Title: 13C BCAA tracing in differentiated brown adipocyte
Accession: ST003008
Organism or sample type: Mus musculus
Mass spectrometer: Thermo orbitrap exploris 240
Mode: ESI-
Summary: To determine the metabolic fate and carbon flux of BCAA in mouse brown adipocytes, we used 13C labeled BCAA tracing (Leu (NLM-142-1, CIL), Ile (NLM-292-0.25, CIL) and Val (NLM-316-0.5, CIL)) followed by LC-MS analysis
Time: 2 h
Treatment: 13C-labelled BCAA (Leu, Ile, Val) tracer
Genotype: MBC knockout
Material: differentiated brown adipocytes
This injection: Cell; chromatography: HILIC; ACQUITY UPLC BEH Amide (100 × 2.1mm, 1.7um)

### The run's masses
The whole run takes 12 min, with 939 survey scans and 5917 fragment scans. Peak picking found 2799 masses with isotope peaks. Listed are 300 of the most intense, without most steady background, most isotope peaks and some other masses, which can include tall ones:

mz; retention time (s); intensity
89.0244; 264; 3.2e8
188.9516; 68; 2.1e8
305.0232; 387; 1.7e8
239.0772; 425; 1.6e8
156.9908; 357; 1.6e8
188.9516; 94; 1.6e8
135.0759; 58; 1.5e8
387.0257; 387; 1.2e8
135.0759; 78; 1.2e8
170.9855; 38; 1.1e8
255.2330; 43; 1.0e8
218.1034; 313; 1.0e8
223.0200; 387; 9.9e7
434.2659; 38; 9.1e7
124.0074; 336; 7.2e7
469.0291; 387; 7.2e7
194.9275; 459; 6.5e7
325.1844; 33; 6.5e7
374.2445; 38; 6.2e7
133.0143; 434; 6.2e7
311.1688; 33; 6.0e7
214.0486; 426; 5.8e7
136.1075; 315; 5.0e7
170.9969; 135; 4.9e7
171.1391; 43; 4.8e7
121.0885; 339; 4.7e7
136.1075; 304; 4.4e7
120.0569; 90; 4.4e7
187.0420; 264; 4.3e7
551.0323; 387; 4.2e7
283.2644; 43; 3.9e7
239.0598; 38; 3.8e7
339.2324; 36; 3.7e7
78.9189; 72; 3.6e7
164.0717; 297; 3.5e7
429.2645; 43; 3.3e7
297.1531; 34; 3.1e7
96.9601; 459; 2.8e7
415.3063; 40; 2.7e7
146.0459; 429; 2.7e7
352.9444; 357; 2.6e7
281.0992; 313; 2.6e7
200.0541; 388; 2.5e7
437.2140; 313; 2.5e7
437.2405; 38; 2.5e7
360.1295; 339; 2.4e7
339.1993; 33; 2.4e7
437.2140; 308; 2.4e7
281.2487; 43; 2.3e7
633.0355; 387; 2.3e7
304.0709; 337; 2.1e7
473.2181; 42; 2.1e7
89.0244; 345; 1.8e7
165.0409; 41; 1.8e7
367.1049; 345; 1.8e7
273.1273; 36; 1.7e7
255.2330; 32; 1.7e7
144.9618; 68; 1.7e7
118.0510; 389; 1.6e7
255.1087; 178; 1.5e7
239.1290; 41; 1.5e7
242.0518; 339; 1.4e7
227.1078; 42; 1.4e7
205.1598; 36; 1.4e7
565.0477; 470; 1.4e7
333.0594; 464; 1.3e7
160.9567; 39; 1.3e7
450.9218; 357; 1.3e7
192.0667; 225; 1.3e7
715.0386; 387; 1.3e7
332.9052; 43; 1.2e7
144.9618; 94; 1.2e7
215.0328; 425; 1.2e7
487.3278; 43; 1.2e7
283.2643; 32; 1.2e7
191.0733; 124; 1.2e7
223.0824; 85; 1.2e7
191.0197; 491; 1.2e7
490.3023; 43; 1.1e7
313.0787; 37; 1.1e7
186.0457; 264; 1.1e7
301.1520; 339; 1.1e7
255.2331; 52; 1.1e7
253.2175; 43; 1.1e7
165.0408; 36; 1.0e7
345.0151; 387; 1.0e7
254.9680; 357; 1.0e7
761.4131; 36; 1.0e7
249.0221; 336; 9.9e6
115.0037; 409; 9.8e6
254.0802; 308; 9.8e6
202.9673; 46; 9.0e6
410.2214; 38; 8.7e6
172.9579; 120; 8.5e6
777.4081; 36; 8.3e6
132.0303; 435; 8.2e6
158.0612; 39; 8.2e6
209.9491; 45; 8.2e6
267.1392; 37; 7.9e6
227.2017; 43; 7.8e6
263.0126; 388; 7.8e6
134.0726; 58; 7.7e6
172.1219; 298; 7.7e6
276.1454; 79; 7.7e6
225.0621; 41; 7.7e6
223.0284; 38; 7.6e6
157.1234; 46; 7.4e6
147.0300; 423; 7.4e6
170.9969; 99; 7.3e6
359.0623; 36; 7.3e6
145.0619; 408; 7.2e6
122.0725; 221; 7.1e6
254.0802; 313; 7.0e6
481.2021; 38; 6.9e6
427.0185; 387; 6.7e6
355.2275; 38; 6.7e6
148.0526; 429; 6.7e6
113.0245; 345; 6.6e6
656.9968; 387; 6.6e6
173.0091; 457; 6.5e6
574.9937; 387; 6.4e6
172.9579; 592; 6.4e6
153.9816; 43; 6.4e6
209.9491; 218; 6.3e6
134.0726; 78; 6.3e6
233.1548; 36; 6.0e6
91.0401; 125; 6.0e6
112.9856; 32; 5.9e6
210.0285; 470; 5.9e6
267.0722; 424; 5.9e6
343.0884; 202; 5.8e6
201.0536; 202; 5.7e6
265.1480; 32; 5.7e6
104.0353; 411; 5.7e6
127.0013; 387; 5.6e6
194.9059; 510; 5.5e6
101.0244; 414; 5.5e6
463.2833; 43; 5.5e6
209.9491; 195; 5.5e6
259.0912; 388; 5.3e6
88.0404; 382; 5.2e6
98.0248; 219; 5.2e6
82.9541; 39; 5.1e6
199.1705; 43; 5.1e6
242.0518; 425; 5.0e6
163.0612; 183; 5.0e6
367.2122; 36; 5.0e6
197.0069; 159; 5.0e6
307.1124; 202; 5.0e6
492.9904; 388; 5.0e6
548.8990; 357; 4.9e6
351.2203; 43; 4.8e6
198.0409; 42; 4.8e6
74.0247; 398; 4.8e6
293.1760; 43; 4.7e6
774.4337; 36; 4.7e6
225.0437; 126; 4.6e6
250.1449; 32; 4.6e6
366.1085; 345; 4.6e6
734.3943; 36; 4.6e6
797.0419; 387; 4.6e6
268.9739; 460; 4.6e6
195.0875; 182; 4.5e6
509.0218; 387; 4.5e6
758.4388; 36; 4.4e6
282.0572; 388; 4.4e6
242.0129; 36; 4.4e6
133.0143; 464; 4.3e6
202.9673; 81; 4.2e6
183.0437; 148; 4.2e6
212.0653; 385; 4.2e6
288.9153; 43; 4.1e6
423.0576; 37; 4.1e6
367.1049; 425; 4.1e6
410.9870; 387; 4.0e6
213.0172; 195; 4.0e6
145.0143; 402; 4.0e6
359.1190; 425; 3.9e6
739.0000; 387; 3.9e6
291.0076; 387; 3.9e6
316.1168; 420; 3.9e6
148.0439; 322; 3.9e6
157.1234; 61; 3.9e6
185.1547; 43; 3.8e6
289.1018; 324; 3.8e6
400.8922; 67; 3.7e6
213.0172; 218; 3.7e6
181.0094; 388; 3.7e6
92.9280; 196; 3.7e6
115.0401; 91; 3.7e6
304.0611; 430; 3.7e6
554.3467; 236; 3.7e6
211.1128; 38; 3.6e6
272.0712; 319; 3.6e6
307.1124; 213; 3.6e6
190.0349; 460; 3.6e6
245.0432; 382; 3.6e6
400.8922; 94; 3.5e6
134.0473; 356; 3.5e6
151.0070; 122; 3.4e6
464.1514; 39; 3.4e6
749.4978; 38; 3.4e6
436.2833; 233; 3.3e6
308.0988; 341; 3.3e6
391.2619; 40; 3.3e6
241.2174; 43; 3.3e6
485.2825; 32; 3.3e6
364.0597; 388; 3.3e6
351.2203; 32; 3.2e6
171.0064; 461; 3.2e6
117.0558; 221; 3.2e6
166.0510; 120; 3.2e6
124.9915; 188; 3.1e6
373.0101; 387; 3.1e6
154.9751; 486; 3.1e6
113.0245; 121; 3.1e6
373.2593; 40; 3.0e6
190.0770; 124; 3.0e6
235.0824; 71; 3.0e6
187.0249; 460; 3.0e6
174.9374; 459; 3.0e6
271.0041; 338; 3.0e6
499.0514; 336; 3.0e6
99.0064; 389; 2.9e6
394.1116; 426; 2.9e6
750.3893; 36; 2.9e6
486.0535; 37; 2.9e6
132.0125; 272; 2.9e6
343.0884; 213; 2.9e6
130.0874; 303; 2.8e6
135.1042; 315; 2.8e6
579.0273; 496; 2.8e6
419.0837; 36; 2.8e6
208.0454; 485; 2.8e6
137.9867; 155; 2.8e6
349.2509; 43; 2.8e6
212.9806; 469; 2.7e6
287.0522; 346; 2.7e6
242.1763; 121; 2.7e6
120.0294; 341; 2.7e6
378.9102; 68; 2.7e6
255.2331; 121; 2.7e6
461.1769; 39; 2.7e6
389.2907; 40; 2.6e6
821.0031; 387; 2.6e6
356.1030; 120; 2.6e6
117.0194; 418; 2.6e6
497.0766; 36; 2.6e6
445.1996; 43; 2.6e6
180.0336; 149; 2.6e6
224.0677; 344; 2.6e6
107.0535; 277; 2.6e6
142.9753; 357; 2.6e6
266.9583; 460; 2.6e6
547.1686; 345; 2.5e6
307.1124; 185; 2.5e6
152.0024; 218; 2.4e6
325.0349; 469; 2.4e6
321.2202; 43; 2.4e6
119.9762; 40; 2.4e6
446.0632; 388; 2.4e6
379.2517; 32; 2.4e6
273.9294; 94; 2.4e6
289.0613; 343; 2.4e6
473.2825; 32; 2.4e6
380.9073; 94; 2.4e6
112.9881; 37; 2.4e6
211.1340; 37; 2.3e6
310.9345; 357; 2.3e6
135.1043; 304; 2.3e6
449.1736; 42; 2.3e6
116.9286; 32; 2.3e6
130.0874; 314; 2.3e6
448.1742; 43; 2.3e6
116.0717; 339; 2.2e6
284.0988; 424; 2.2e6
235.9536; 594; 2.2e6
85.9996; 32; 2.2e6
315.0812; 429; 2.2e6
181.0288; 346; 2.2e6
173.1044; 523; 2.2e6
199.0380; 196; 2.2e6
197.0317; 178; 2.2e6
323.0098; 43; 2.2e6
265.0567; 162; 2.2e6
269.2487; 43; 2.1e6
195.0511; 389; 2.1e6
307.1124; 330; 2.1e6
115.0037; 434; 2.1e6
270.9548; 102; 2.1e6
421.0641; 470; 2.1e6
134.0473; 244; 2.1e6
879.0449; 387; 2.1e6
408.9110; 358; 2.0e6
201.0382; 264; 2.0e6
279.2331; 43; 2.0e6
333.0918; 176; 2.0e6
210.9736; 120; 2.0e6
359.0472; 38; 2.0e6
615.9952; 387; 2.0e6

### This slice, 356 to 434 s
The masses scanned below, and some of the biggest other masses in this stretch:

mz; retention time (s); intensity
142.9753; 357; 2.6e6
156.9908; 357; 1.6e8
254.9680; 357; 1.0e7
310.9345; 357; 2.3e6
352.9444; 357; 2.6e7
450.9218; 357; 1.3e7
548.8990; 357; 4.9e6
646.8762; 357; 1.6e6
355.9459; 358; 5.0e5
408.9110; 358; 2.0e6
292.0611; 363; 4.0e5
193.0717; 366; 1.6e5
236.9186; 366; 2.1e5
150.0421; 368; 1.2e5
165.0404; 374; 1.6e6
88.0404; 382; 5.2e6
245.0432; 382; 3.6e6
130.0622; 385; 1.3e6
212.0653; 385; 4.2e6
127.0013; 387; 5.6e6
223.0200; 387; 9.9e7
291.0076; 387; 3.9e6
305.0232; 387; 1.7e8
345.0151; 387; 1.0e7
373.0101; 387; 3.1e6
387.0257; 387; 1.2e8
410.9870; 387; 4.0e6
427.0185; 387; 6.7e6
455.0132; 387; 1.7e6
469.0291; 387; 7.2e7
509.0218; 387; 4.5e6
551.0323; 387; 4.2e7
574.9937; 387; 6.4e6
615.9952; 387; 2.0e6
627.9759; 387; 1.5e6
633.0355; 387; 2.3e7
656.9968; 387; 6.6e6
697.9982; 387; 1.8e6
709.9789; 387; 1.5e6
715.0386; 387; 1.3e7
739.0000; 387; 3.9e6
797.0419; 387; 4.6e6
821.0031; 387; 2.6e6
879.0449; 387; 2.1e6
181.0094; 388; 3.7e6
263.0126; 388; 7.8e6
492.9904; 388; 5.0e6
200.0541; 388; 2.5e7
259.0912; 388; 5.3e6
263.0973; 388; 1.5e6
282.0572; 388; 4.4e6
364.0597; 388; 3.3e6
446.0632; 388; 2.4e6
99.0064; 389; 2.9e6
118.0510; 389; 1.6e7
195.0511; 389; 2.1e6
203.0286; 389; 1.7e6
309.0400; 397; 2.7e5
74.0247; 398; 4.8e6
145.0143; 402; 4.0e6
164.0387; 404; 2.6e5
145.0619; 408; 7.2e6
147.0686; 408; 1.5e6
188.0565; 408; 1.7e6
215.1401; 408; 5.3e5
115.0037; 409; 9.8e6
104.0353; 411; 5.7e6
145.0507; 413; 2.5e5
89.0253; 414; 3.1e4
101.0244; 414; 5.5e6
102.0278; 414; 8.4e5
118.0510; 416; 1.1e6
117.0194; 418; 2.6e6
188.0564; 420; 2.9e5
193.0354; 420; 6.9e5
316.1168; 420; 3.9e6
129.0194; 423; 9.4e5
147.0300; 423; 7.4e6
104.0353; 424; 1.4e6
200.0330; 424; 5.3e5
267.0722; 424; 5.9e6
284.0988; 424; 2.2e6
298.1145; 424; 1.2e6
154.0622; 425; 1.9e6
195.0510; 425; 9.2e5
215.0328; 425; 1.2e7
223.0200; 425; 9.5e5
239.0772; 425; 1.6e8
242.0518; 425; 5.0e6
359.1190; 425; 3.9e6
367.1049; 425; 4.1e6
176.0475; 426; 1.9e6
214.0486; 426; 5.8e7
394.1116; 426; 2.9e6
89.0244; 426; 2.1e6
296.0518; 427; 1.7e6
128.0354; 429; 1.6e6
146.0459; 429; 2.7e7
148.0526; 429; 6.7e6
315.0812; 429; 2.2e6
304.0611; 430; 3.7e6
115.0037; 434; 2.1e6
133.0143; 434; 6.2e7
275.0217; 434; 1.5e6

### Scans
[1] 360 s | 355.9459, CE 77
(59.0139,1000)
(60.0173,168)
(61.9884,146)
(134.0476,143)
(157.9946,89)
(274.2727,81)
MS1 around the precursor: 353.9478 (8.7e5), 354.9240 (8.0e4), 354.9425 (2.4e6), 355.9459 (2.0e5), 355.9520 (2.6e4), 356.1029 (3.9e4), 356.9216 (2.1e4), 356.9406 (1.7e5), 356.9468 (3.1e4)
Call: Fragments with one fitting formula: 134.0476 C5H4N5-, 59.0139 C2H3O2-.

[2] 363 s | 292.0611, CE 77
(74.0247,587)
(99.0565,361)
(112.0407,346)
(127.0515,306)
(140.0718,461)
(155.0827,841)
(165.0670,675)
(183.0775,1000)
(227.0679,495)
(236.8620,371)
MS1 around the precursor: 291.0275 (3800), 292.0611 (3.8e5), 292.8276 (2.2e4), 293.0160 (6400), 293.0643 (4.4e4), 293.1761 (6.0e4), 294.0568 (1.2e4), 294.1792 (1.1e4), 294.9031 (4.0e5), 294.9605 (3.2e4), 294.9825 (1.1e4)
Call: Tentative composition C9H14N3O6S-.
Annotated peaks: 74.0247 C2H4NO2-; 99.0565 C4H7N2O-; 112.0407 C5H6NO2-; 127.0515 C5H7N2O2-; 140.0718 C7H10NO2-; 155.0827 C7H11N2O2-; 165.0670 C8H9N2O2-; 183.0775 C8H11N2O3-; 227.0679 C9H11N2O5-

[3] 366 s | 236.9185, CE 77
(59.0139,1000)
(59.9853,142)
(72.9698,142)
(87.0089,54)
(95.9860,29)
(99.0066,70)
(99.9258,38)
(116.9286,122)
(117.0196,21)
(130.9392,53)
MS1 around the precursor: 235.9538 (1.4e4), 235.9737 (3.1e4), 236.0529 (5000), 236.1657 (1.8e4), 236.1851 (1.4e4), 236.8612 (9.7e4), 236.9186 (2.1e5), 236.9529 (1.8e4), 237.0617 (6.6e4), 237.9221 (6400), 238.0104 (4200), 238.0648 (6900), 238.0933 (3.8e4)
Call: Unassigned.

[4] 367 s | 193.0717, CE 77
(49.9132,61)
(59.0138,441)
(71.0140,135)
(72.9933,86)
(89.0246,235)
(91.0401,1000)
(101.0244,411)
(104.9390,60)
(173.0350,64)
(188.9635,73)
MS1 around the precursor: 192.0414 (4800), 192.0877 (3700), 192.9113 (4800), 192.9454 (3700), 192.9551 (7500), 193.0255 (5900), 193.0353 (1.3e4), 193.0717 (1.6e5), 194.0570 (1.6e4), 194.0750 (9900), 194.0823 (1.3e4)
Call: Composition C7H13O6-; not identified further.
Annotated peaks: 59.0138 C2H3O2-; 71.0140 C3H3O2-; 72.9933 C2HO3-; 89.0246 C3H5O3-; 91.0401 C3H7O3-; 101.0244 C4H5O3-

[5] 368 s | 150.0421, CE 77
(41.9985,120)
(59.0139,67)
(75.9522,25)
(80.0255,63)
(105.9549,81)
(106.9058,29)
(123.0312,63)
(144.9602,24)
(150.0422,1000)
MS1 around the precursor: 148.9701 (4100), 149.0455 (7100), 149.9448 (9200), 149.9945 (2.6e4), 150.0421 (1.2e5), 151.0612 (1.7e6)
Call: Likely formula C5H5N5O ([M-H]-, ion C5H4N5O-).
Candidates for C5H5N5O [M-H]-, with the chance of each: 8-Oxo-adenine, Nc1ncnc2nc(O)[nH]c12 0.32; 2,6-dihydro-1H-pyrimido[5,4-e][1,2,4]triazin-5-one, O=c1[nH]cnc2c1N=CNN2 0.16; 2-aminopurin-2-ol, NC1(O)N=CC2=NC=NC2=N1 0.03; 8-amino-3,7-dihydropurin-2-one, Nc1nc2[nH]c(=O)ncc2[nH]1 0.03; none of these 0.46
Annotated peaks: 41.9985 CNO-; 80.0255 C3H2N3-; 123.0312 C4H3N4O-; 150.0422 C5H4N5O- (precursor)

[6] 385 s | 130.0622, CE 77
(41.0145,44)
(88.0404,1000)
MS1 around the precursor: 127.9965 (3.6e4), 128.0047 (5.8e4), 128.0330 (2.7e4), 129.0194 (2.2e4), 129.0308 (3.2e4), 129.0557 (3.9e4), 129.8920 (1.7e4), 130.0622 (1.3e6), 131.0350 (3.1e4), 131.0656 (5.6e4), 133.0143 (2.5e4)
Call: Likely formula C4H9N3O2 ([M-H]-, ion C4H8N3O2-). Class: Carboxylic acids and derivatives.
Candidates for C4H9N3O2 [M-H]-, with the chance of each: Creatine, CN(CC(=O)O)C(=N)N 0.42; 2-carbamimidamidopropanoic acid, CC(NC(=N)N)C(=O)O 0.08; none of these 0.50
Annotated peaks: 88.0404 C3H6NO2-

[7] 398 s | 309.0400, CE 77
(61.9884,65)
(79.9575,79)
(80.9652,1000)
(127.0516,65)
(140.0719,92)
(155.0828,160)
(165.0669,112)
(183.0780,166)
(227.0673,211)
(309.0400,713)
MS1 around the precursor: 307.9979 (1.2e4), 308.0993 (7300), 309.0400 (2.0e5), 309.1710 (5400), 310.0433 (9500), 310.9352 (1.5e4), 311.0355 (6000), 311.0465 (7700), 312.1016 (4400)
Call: Level 4: C9H14N2O8S | [M-H]-.
Annotated peaks: 80.9652 HO3S-; 127.0516 C5H7N2O2-; 140.0719 C7H10NO2-; 155.0828 C7H11N2O2-; 165.0669 C8H9N2O2-; 183.0780 C8H11N2O3-; 227.0673 C9H11N2O5-; 309.0400 C9H13N2O8S- (precursor)

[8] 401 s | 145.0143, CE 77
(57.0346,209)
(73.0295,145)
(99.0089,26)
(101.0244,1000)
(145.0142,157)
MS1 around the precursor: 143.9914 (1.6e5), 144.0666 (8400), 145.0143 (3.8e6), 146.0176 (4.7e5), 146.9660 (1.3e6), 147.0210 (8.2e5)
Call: Composition C5H5O5-; not identified further.
Annotated peaks: 57.0346 C3H5O-; 73.0295 C3H5O2-; 101.0244 C4H5O3-; 145.0142 C5H5O5- (precursor)

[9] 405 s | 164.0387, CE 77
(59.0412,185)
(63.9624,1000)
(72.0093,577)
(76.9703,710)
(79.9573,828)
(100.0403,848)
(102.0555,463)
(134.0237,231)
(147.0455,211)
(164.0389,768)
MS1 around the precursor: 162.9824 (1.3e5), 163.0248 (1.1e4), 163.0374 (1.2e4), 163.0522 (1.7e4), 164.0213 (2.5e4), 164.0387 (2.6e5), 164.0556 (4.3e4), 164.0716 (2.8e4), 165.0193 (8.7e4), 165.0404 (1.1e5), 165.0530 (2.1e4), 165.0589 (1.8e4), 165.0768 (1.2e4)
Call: [M-H]- of C5H11NO3S. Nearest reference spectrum Methionine sulfoxide, OC(=O)C(N)CCS(C)=O; the fit is partial, so an isomer is as likely. Compound class: Organic acids and derivatives > Carboxylic acids and derivatives.
Annotated peaks: 72.0093 C2H2NO2-; 76.9703 CHO2S-; 100.0403 C4H6NO2-; 164.0389 C5H10NO3S- (precursor)

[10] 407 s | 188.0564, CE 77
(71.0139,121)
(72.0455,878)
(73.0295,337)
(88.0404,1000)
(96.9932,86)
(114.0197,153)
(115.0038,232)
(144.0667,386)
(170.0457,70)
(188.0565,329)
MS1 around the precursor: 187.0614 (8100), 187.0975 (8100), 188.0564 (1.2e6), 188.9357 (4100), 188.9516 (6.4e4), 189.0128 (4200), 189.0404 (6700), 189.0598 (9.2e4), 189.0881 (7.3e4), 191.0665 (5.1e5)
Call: Composition C7H10NO5-; not identified further. Class: Carboxylic acids and derivatives.
Annotated peaks: 71.0139 C3H3O2-; 72.0455 C3H6NO-; 73.0295 C3H5O2-; 88.0404 C3H6NO2-; 96.9932 C4HO3-; 114.0197 C4H4NO3-; 115.0038 C4H3O4-; 144.0667 C6H10NO3-; 170.0457 C7H8NO4-; 188.0565 C7H10NO5- (precursor)

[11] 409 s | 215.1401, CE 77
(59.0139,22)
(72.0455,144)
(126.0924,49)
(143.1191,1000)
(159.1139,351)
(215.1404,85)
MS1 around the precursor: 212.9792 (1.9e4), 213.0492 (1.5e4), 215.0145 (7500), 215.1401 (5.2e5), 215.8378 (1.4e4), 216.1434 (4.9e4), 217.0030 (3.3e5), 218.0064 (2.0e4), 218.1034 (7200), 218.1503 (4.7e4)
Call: Likely formula C10H20N2O3 ([M-H]-, ion C10H19N2O3-). Class: Carboxylic acids and derivatives.
Annotated peaks: 72.0455 C3H6NO-; 126.0924 C7H12NO-; 143.1191 C7H15N2O-; 159.1139 C7H15N2O2-; 215.1404 C10H19N2O3- (precursor)

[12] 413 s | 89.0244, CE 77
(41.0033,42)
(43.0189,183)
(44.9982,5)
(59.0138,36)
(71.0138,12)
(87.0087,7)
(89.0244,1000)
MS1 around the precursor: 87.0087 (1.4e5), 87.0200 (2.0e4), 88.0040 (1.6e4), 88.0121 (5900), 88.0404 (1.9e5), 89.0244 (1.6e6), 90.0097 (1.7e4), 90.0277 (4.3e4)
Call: Composition C3H5O3-; not identified further.
Annotated peaks: 41.0033 C2HO-; 43.0189 C2H3O-; 59.0138 C2H3O2-; 71.0138 C3H3O2-; 89.0244 C3H5O3- (precursor)

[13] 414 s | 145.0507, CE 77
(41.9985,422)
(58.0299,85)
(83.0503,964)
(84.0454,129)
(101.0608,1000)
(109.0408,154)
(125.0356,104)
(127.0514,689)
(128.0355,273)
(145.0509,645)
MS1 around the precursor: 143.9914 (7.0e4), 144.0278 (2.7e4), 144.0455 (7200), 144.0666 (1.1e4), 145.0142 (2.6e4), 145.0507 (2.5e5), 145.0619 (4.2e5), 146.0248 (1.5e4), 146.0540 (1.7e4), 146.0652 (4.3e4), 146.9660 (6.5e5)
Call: Composition C6H9O4-; not identified further. Class: Fatty Acyls.
Annotated peaks: 83.0503 C5H7O-; 101.0608 C5H9O2-; 145.0509 C6H9O4- (precursor)

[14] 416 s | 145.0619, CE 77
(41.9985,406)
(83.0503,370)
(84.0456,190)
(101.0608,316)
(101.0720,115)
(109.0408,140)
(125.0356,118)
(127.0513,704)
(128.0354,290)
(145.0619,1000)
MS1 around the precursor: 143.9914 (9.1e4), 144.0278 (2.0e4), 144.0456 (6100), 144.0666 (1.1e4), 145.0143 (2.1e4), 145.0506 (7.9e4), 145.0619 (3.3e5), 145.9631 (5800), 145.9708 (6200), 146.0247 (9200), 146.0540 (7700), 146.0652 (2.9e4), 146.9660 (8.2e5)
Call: Level 3: C5H10N2O3 | [M-H]- | Glutamine or isomer | N=C(O)CCC(N)C(=O)O Could also be Ala-gly (CC(N)C(=O)NCC(=O)O). Compound class: Organic acids and derivatives / Carboxylic acids and derivatives.
Annotated peaks: 84.0456 C4H6NO-; 101.0720 C4H9N2O-; 109.0408 C5H5N2O-; 127.0513 C5H7N2O2-; 128.0354 C5H6NO3-; 145.0619 C5H9N2O3- (precursor)

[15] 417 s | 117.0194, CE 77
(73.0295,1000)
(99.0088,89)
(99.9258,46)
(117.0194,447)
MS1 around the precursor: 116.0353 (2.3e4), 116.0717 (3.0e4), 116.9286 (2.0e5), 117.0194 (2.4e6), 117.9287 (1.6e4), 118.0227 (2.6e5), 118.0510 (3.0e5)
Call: Composition C4H5O4-; not identified further.
Annotated peaks: 73.0295 C3H5O2-; 99.0088 C4H3O3-; 117.0194 C4H5O4- (precursor)

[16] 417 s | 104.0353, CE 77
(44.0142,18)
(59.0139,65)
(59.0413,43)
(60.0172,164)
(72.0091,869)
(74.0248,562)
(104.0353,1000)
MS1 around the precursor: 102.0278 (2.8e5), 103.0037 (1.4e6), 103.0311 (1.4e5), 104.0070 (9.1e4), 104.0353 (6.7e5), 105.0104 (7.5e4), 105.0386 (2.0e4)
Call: Composition C3H6NO3-; not identified further. Class: Carboxylic acids and derivatives.
Annotated peaks: 59.0139 C2H3O2-; 72.0091 C2H2NO2-; 74.0248 C2H4NO2-; 104.0353 C3H6NO3- (precursor)

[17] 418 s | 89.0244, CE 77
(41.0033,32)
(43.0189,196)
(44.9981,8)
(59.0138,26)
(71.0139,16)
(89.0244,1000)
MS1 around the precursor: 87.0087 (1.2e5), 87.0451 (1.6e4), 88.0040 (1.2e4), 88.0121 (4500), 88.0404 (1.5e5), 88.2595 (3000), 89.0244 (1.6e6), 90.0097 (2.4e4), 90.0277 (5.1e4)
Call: Composition C3H5O3-; not identified further.
Annotated peaks: 41.0033 C2HO-; 43.0189 C2H3O-; 44.9981 CHO2-; 59.0138 C2H3O2-; 71.0139 C3H3O2-; 89.0244 C3H5O3- (precursor)

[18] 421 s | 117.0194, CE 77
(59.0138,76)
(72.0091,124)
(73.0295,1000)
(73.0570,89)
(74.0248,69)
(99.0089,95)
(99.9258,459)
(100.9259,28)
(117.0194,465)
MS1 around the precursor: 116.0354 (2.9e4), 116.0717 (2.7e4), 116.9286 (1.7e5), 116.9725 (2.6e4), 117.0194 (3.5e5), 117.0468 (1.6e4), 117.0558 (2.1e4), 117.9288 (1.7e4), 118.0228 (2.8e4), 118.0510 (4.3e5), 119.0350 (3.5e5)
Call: Composition C4H5O4-; not identified further.
Annotated peaks: 59.0138 C2H3O2-; 73.0295 C3H5O2-; 99.0089 C4H3O3-; 117.0194 C4H5O4- (precursor)

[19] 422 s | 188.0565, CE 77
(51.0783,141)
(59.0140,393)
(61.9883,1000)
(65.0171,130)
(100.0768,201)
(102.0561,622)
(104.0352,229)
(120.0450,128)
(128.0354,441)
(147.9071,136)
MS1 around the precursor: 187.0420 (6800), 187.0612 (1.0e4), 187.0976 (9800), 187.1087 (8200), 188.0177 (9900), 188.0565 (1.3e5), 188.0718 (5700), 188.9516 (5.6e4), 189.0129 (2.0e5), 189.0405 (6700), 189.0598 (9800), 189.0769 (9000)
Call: Tentative composition C7H10NO5-.
Annotated peaks: 59.0140 C2H3O2-; 100.0768 C5H10NO-; 102.0561 C4H8NO2-; 104.0352 C3H6NO3-; 128.0354 C5H6NO3-

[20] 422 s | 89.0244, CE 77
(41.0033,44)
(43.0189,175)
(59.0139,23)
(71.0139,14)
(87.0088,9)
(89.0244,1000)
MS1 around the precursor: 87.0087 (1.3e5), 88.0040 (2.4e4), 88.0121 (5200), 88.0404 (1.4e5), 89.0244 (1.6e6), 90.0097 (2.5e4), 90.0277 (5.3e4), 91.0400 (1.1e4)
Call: Composition C3H5O3-; not identified further.
Annotated peaks: 41.0033 C2HO-; 43.0189 C2H3O-; 59.0139 C2H3O2-; 71.0139 C3H3O2-; 89.0244 C3H5O3- (precursor)

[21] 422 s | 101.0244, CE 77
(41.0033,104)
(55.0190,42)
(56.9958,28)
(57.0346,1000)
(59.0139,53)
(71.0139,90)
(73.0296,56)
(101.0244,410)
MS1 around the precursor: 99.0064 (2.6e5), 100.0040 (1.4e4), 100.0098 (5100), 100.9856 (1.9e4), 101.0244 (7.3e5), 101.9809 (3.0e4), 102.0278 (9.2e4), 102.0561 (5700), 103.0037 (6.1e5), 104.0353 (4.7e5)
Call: Composition C4H5O3-; not identified further.
Annotated peaks: 41.0033 C2HO-; 55.0190 C3H3O-; 57.0346 C3H5O-; 59.0139 C2H3O2-; 71.0139 C3H3O2-; 73.0296 C3H5O2-; 101.0244 C4H5O3- (precursor)

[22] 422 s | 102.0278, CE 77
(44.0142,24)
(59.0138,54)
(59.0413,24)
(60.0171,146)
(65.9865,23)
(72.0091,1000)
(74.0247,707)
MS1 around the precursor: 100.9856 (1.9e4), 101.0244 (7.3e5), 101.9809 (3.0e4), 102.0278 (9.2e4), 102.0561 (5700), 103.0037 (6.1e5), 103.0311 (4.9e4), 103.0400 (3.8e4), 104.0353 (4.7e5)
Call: Tentative composition C4H5O3-. The selected precursor is its M+1 isotope peak.

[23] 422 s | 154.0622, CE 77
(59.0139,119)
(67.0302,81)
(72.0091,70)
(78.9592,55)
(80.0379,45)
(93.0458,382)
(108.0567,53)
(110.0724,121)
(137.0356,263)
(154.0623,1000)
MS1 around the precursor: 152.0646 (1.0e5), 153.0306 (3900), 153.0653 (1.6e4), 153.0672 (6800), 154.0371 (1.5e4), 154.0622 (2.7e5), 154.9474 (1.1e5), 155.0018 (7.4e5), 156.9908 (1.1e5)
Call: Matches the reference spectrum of histidine. Formula C6H9N3O2, ion [M-H]-, structure NC(Cc1cnc[nH]1)C(=O)O. (Carboxylic acids and derivatives).
Annotated peaks: 67.0302 C3H3N2-; 72.0091 C2H2NO2-; 80.0379 C4H4N2-•; 93.0458 C5H5N2-; 108.0567 C5H6N3-; 110.0724 C5H8N3-; 137.0356 C6H5N2O2-; 154.0623 C6H8N3O2- (precursor)

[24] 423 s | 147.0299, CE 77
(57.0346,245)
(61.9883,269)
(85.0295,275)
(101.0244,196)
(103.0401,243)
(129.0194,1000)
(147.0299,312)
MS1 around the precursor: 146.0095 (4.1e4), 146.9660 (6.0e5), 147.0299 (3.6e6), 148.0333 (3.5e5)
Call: 2-Hydroxyglutaric acid, C5H8O5, [M-H]-, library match (level 2). SMILES O=C(O)CCC(O)C(=O)O. Class: Organic acids and derivatives / Hydroxy acids and derivatives.
Annotated peaks: 57.0346 C3H5O-; 85.0295 C4H5O2-; 101.0244 C4H5O3-; 103.0401 C4H7O3-; 129.0194 C5H5O4-; 147.0299 C5H7O5- (precursor)

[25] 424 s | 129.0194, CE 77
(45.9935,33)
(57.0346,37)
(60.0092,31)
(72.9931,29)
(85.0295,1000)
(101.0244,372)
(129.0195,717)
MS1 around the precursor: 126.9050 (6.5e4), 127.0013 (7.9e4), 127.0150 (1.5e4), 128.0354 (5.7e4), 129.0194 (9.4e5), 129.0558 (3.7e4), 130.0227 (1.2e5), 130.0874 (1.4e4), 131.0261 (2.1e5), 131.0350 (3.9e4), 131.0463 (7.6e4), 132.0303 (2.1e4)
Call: Elutes with scan 24, and together they fit one molecule, C5H8O5, as [M-H]- there and [M-H-H2O]- here. So this ion is probably C5H5O4-.
Annotated peaks: 85.0295 C4H5O2-; 101.0244 C4H5O3-; 129.0195 C5H5O4- (precursor)

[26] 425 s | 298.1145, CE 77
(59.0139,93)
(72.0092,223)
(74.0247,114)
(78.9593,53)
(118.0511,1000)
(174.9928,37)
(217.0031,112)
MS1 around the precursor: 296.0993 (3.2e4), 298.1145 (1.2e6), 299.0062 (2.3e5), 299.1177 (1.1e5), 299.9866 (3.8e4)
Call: Composition C10H20NO9-; not identified further.
Annotated peaks: 59.0139 C2H3O2-; 72.0092 C2H2NO2-; 74.0247 C2H4NO2-; 118.0511 C4H8NO3-

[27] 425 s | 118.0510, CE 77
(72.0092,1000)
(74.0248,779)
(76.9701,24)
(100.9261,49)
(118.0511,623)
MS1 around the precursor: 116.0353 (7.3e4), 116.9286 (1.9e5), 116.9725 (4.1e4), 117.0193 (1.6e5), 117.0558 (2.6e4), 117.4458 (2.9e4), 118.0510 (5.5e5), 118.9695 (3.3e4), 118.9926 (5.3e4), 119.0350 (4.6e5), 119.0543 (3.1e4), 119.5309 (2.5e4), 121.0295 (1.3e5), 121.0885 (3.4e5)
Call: Composition C4H8NO3-; not identified further.
Annotated peaks: 72.0092 C2H2NO2-; 74.0248 C2H4NO2-; 118.0511 C4H8NO3- (precursor)

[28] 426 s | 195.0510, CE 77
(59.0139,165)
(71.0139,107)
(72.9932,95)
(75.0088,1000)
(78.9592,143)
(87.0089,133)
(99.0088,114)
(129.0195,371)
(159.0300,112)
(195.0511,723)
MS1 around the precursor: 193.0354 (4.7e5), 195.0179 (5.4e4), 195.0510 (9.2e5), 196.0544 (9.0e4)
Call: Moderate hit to Gluconic acid, O=C(O)C(O)C(O)C(O)C(O)CO; C6H12O7 as [M-H]-. The formula is firmer than the structure. Compound class: Organooxygen compounds.
Annotated peaks: 59.0139 C2H3O2-; 71.0139 C3H3O2-; 72.9932 C2HO3-; 75.0088 C2H3O3-; 87.0089 C3H3O3-; 99.0088 C4H3O3-; 129.0195 C5H5O4-; 159.0300 C6H7O5-; 195.0511 C6H11O7- (precursor)

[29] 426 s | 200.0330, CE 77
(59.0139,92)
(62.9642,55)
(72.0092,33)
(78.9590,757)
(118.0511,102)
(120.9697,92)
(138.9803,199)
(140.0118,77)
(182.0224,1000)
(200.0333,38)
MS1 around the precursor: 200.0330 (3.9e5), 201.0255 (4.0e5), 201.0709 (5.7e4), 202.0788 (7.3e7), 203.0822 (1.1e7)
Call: Likely formula C4H12NO6P ([M-H]-, ion C4H11NO6P-). Class: Organic phosphonic acids and derivatives.
Candidates for C4H12NO6P [M-H]-, with the chance of each: NCCOP(=O)(O)OCC(O)O (in silico) 0.12; none of these 0.88
Annotated peaks: 59.0139 C2H3O2-; 78.9590 O3P-; 118.0511 C4H8NO3-; 120.9697 C2H2O4P-; 138.9803 C2H4O5P-; 140.0118 C2H7NO4P-; 182.0224 C4H9NO5P-; 200.0333 C4H11NO6P- (precursor)

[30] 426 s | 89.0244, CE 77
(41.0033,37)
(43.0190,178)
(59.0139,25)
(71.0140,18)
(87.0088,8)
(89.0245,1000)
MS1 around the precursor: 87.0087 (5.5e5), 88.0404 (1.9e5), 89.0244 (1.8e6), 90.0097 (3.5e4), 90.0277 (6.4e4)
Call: Composition C3H5O3-; not identified further.
Annotated peaks: 41.0033 C2HO-; 43.0190 C2H3O-; 59.0139 C2H3O2-; 71.0140 C3H3O2-; 89.0245 C3H5O3- (precursor)

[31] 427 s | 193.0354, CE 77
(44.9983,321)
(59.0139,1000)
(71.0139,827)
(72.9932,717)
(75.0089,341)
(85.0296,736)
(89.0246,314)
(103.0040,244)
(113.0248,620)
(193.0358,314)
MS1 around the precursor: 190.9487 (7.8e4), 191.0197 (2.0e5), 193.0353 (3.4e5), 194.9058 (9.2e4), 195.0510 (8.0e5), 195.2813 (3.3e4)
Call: Composition C6H9O7-; not identified further. Class: Organooxygen compounds.
Annotated peaks: 44.9983 CHO2-; 59.0139 C2H3O2-; 71.0139 C3H3O2-; 72.9932 C2HO3-; 75.0089 C2H3O3-; 85.0296 C4H5O2-; 89.0246 C3H5O3-; 103.0040 C3H3O4-; 113.0248 C5H5O3-; 193.0358 C6H9O7- (precursor)

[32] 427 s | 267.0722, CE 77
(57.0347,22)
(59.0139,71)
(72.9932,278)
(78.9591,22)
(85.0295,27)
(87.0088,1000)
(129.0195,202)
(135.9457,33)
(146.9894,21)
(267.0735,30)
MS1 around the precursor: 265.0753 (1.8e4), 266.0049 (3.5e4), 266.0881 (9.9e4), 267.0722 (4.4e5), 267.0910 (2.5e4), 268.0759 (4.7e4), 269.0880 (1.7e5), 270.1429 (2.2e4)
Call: Composition C9H15O9-; not identified further.
Annotated peaks: 59.0139 C2H3O2-; 72.9932 C2HO3-; 87.0088 C3H3O3-; 129.0195 C5H5O4-; 267.0735 C9H15O9- (precursor)

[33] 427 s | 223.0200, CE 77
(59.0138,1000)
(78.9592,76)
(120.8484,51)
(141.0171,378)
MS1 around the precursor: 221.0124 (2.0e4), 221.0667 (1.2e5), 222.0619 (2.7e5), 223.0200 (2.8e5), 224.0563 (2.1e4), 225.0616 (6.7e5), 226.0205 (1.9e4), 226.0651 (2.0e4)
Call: Reads as salt cluster ion (C6H9O6Na2-).

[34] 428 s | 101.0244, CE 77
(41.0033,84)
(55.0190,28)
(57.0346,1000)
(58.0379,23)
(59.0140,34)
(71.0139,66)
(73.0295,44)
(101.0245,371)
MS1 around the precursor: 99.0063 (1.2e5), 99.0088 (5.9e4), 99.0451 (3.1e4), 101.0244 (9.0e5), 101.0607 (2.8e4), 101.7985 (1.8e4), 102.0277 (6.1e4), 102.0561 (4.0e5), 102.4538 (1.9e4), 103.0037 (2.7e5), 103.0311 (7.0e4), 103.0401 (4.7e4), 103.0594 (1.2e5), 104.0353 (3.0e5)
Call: Composition C4H5O3-; not identified further.
Annotated peaks: 41.0033 C2HO-; 57.0346 C3H5O-; 71.0139 C3H3O2-; 73.0295 C3H5O2-; 101.0245 C4H5O3- (precursor)

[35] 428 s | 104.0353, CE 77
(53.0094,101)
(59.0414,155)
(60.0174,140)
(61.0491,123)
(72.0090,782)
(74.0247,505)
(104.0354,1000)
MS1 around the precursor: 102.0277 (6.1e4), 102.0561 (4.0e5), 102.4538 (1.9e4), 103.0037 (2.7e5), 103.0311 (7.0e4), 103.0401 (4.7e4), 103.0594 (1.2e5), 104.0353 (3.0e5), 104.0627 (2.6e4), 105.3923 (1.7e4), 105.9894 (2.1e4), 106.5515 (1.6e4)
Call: [M-H]- of C3H7NO3, probably SERINE, NC(CO)C(=O)O. Class: Carboxylic acids and derivatives.
Candidates for C3H7NO3 [M-H]-, with the chance of each: SERINE, NC(CO)C(=O)O 0.87; none of these 0.13
Annotated peaks: 72.0090 C2H2NO2-; 74.0247 C2H4NO2- glycinate; 104.0354 C3H6NO3- (precursor)

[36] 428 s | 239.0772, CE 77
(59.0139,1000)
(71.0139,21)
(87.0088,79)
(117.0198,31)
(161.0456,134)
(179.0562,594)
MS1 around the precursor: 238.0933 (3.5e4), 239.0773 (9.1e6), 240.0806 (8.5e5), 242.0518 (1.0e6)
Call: Composition C8H15O8-; not identified further. Class: Organooxygen compounds.
Annotated peaks: 59.0139 C2H3O2-; 87.0088 C3H3O3-; 161.0456 C6H9O5-; 179.0562 C6H11O6-

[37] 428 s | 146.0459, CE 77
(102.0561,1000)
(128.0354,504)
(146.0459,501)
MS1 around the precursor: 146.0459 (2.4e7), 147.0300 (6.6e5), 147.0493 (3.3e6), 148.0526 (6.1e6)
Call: glutamic acid, NC(CCC(=O)O)C(=O)O; C5H9NO4, [M-H]-. No standard was run. Class: Carboxylic acids and derivatives.
Candidates for C5H9NO4 [M-H]-, with the chance of each: glutamic acid, NC(CCC(=O)O)C(=O)O 0.96; none of these 0.04
Annotated peaks: 102.0561 C4H8NO2-; 128.0354 C5H6NO3-; 146.0459 C5H8NO4- (precursor)

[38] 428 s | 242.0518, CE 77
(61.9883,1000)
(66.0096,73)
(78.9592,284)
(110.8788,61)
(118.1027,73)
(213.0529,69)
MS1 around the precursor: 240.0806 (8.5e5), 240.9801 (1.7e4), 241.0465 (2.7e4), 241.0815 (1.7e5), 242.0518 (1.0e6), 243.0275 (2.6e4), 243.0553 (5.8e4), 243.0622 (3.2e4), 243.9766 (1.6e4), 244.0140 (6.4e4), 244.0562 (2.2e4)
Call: Comes out with scan 36, and the two masses fit one molecule, C6H12O6, as [M+CH3COO]- there and [M+NO3]- here. Without that clue: Precursor loses C6H12O6 to 61.9883. Candidate ion formulas, none certain: C6H12NO9- 0.65.

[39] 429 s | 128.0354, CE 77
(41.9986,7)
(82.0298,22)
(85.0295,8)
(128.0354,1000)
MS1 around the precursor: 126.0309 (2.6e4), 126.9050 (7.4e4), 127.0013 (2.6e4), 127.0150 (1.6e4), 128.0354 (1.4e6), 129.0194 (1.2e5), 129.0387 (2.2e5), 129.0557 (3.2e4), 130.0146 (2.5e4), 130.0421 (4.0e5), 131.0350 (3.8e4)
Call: Comes out with scan 37, whose fragments include this mass, so it may be a piece broken off in the ion source. Going by this scan only: Composition C5H6NO3-; not identified further.
Annotated peaks: 41.9986 CNO-; 82.0298 C4H4NO-; 85.0295 C4H5O2-; 128.0354 C5H6NO3- (precursor)

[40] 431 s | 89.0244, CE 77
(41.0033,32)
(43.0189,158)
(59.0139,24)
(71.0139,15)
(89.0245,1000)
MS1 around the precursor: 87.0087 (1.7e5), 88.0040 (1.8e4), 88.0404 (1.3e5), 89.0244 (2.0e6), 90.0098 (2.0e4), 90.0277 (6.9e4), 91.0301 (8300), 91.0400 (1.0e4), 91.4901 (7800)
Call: Composition C3H5O3-; not identified further.
Annotated peaks: 41.0033 C2HO-; 43.0189 C2H3O-; 59.0139 C2H3O2-; 71.0139 C3H3O2-; 89.0245 C3H5O3- (precursor)

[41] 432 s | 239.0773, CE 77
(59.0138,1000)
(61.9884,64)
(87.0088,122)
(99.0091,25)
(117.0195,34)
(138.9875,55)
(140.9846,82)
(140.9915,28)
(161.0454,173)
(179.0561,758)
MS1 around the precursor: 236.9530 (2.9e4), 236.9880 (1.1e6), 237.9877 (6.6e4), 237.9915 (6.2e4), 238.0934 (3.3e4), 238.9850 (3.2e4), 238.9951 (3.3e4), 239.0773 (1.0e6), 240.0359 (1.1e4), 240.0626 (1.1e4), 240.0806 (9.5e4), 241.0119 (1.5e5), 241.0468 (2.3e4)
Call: Composition C8H15O8-; not identified further. Class: Organooxygen compounds.
Annotated peaks: 59.0138 C2H3O2-; 87.0088 C3H3O3-; 161.0454 C6H9O5-; 179.0561 C6H11O6-

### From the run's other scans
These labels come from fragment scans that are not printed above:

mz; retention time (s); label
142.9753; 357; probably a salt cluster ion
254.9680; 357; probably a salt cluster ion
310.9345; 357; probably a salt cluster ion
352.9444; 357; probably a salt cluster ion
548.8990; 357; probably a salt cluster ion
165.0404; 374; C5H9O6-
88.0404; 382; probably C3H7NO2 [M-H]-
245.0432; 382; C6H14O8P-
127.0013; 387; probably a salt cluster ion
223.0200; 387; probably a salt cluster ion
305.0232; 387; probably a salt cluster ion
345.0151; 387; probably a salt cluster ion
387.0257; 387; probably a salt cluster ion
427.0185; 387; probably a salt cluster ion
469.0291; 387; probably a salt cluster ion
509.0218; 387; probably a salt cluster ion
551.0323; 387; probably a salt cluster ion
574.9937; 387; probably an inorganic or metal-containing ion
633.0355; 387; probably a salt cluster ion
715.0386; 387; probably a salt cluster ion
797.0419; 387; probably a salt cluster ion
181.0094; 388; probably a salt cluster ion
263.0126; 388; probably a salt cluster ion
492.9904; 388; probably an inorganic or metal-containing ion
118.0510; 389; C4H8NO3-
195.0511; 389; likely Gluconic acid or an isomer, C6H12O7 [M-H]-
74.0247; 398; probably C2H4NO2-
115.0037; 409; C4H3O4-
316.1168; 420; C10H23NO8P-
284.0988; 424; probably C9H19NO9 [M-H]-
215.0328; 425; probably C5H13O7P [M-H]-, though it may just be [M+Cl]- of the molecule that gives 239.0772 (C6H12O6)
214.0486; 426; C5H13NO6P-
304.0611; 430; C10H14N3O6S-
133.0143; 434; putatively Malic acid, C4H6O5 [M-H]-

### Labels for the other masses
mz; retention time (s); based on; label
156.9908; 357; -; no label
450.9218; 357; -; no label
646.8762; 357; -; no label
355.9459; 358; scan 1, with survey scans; probably an isotope peak of 352.9444
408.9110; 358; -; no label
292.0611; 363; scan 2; tentatively C9H14N3O6S-
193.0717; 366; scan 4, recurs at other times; C7H13O6- (perhaps background, or a peak's tail)
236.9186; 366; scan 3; no label
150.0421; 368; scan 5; probably C5H5N5O [M-H]-
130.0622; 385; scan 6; probably C4H9N3O2 [M-H]-
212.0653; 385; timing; probably [M-H+CH3COONa]- of the molecule that gives 130.0622 (C4H9N3O2)
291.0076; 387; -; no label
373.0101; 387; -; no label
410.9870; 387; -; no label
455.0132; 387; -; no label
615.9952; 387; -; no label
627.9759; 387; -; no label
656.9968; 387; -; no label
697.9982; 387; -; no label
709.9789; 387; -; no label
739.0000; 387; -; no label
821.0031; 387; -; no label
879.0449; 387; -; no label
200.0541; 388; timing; probably [M-H+CH3COONa]- of the molecule that gives 118.0510 (C4H9NO3)
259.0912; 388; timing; probably [2M+Na-2H]- of the molecule that gives 118.0510 (C4H9NO3)
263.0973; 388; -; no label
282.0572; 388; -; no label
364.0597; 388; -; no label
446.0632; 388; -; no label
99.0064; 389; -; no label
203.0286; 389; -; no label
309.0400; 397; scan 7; probably C9H14N2O8S [M-H]-
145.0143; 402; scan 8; C5H5O5-
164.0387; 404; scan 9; tentatively Methionine sulfoxide or an isomer, C5H11NO3S [M-H]-
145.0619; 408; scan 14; tentatively Glutamine or an isomer, C5H10N2O3 [M-H]-
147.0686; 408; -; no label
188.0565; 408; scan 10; C7H10NO5-
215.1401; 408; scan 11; probably C10H20N2O3 [M-H]-
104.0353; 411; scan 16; C3H6NO3-
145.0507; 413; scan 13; C6H9O4-
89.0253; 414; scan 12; C3H5O3-
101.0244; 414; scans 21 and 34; C4H5O3-
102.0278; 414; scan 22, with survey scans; probably an isotope peak of 101.0244
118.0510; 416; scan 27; C4H8NO3-
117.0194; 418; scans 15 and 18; C4H5O4-
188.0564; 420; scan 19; tentatively C7H10NO5-
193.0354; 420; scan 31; C6H9O7-
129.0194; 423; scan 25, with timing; probably [M-H-H2O]- of the molecule that gives 147.0300 (putatively 2-Hydroxyglutaric acid)
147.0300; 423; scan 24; putatively 2-Hydroxyglutaric acid, C5H8O5 [M-H]-
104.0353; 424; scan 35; likely SERINE, C3H7NO3 [M-H]-
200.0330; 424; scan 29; probably C4H12NO6P [M-H]-
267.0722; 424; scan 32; C9H15O9-
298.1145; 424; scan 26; C10H20NO9-
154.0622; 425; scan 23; putatively histidine, C6H9N3O2 [M-H]-
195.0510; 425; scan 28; tentatively Gluconic acid or an isomer, C6H12O7 [M-H]-
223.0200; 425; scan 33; probably a salt cluster ion
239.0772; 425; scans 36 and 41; C8H15O8-, which with 242.0518 and 359.1190 fits [M+CH3COO]- of C6H12O6
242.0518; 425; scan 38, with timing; probably [M+NO3]- of the molecule that gives 239.0772 (C6H12O6)
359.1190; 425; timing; probably [2M-H]- of the molecule that gives 239.0772 (C6H12O6)
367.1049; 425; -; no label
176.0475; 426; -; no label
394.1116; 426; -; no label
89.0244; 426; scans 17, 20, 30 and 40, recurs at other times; C3H5O3- (perhaps background, or a peak's tail)
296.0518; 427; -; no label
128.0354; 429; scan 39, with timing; C5H6NO3-, probably an in-source fragment of the molecule that gives 146.0459 (glutamic acid)
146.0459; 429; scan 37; glutamic acid, C5H9NO4 [M-H]-
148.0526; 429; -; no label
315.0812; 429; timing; probably [2M+Na-2H]- of the molecule that gives 146.0459 (glutamic acid)
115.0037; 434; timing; probably [M-H-H2O]- of the molecule that gives 133.0143 (putatively Malic acid)
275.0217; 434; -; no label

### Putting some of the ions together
- At 385 s, 2 masses probably come from one molecule, C4H9N3O2: 130.0622 [M-H]- and 212.0653 [M-H+CH3COONa]-.
- At 389 s, 3 masses probably come from one molecule, C4H9NO3: 118.0510 [M-H]-, 200.0541 [M-H+CH3COONa]- and 259.0912 [2M+Na-2H]-.
- At 423 s, 2 masses probably come from one molecule, putatively 2-Hydroxyglutaric acid (C5H8O5): 147.0300 [M-H]- and 129.0194 [M-H-H2O]-.
- At 425 s, 3 masses probably come from one molecule, C6H12O6: 239.0772 [M+CH3COO]-, 242.0518 [M+NO3]- and 359.1190 [2M-H]-.
- At 429 s, 3 masses probably come from one molecule, glutamic acid (C5H9NO4): 146.0459 [M-H]-, 315.0812 [2M+Na-2H]- and 128.0354 fragment.
- At 434 s, 2 masses probably come from one molecule, putatively Malic acid (C4H6O5): 133.0143 [M-H]- and 115.0037 [M-H-H2O]-.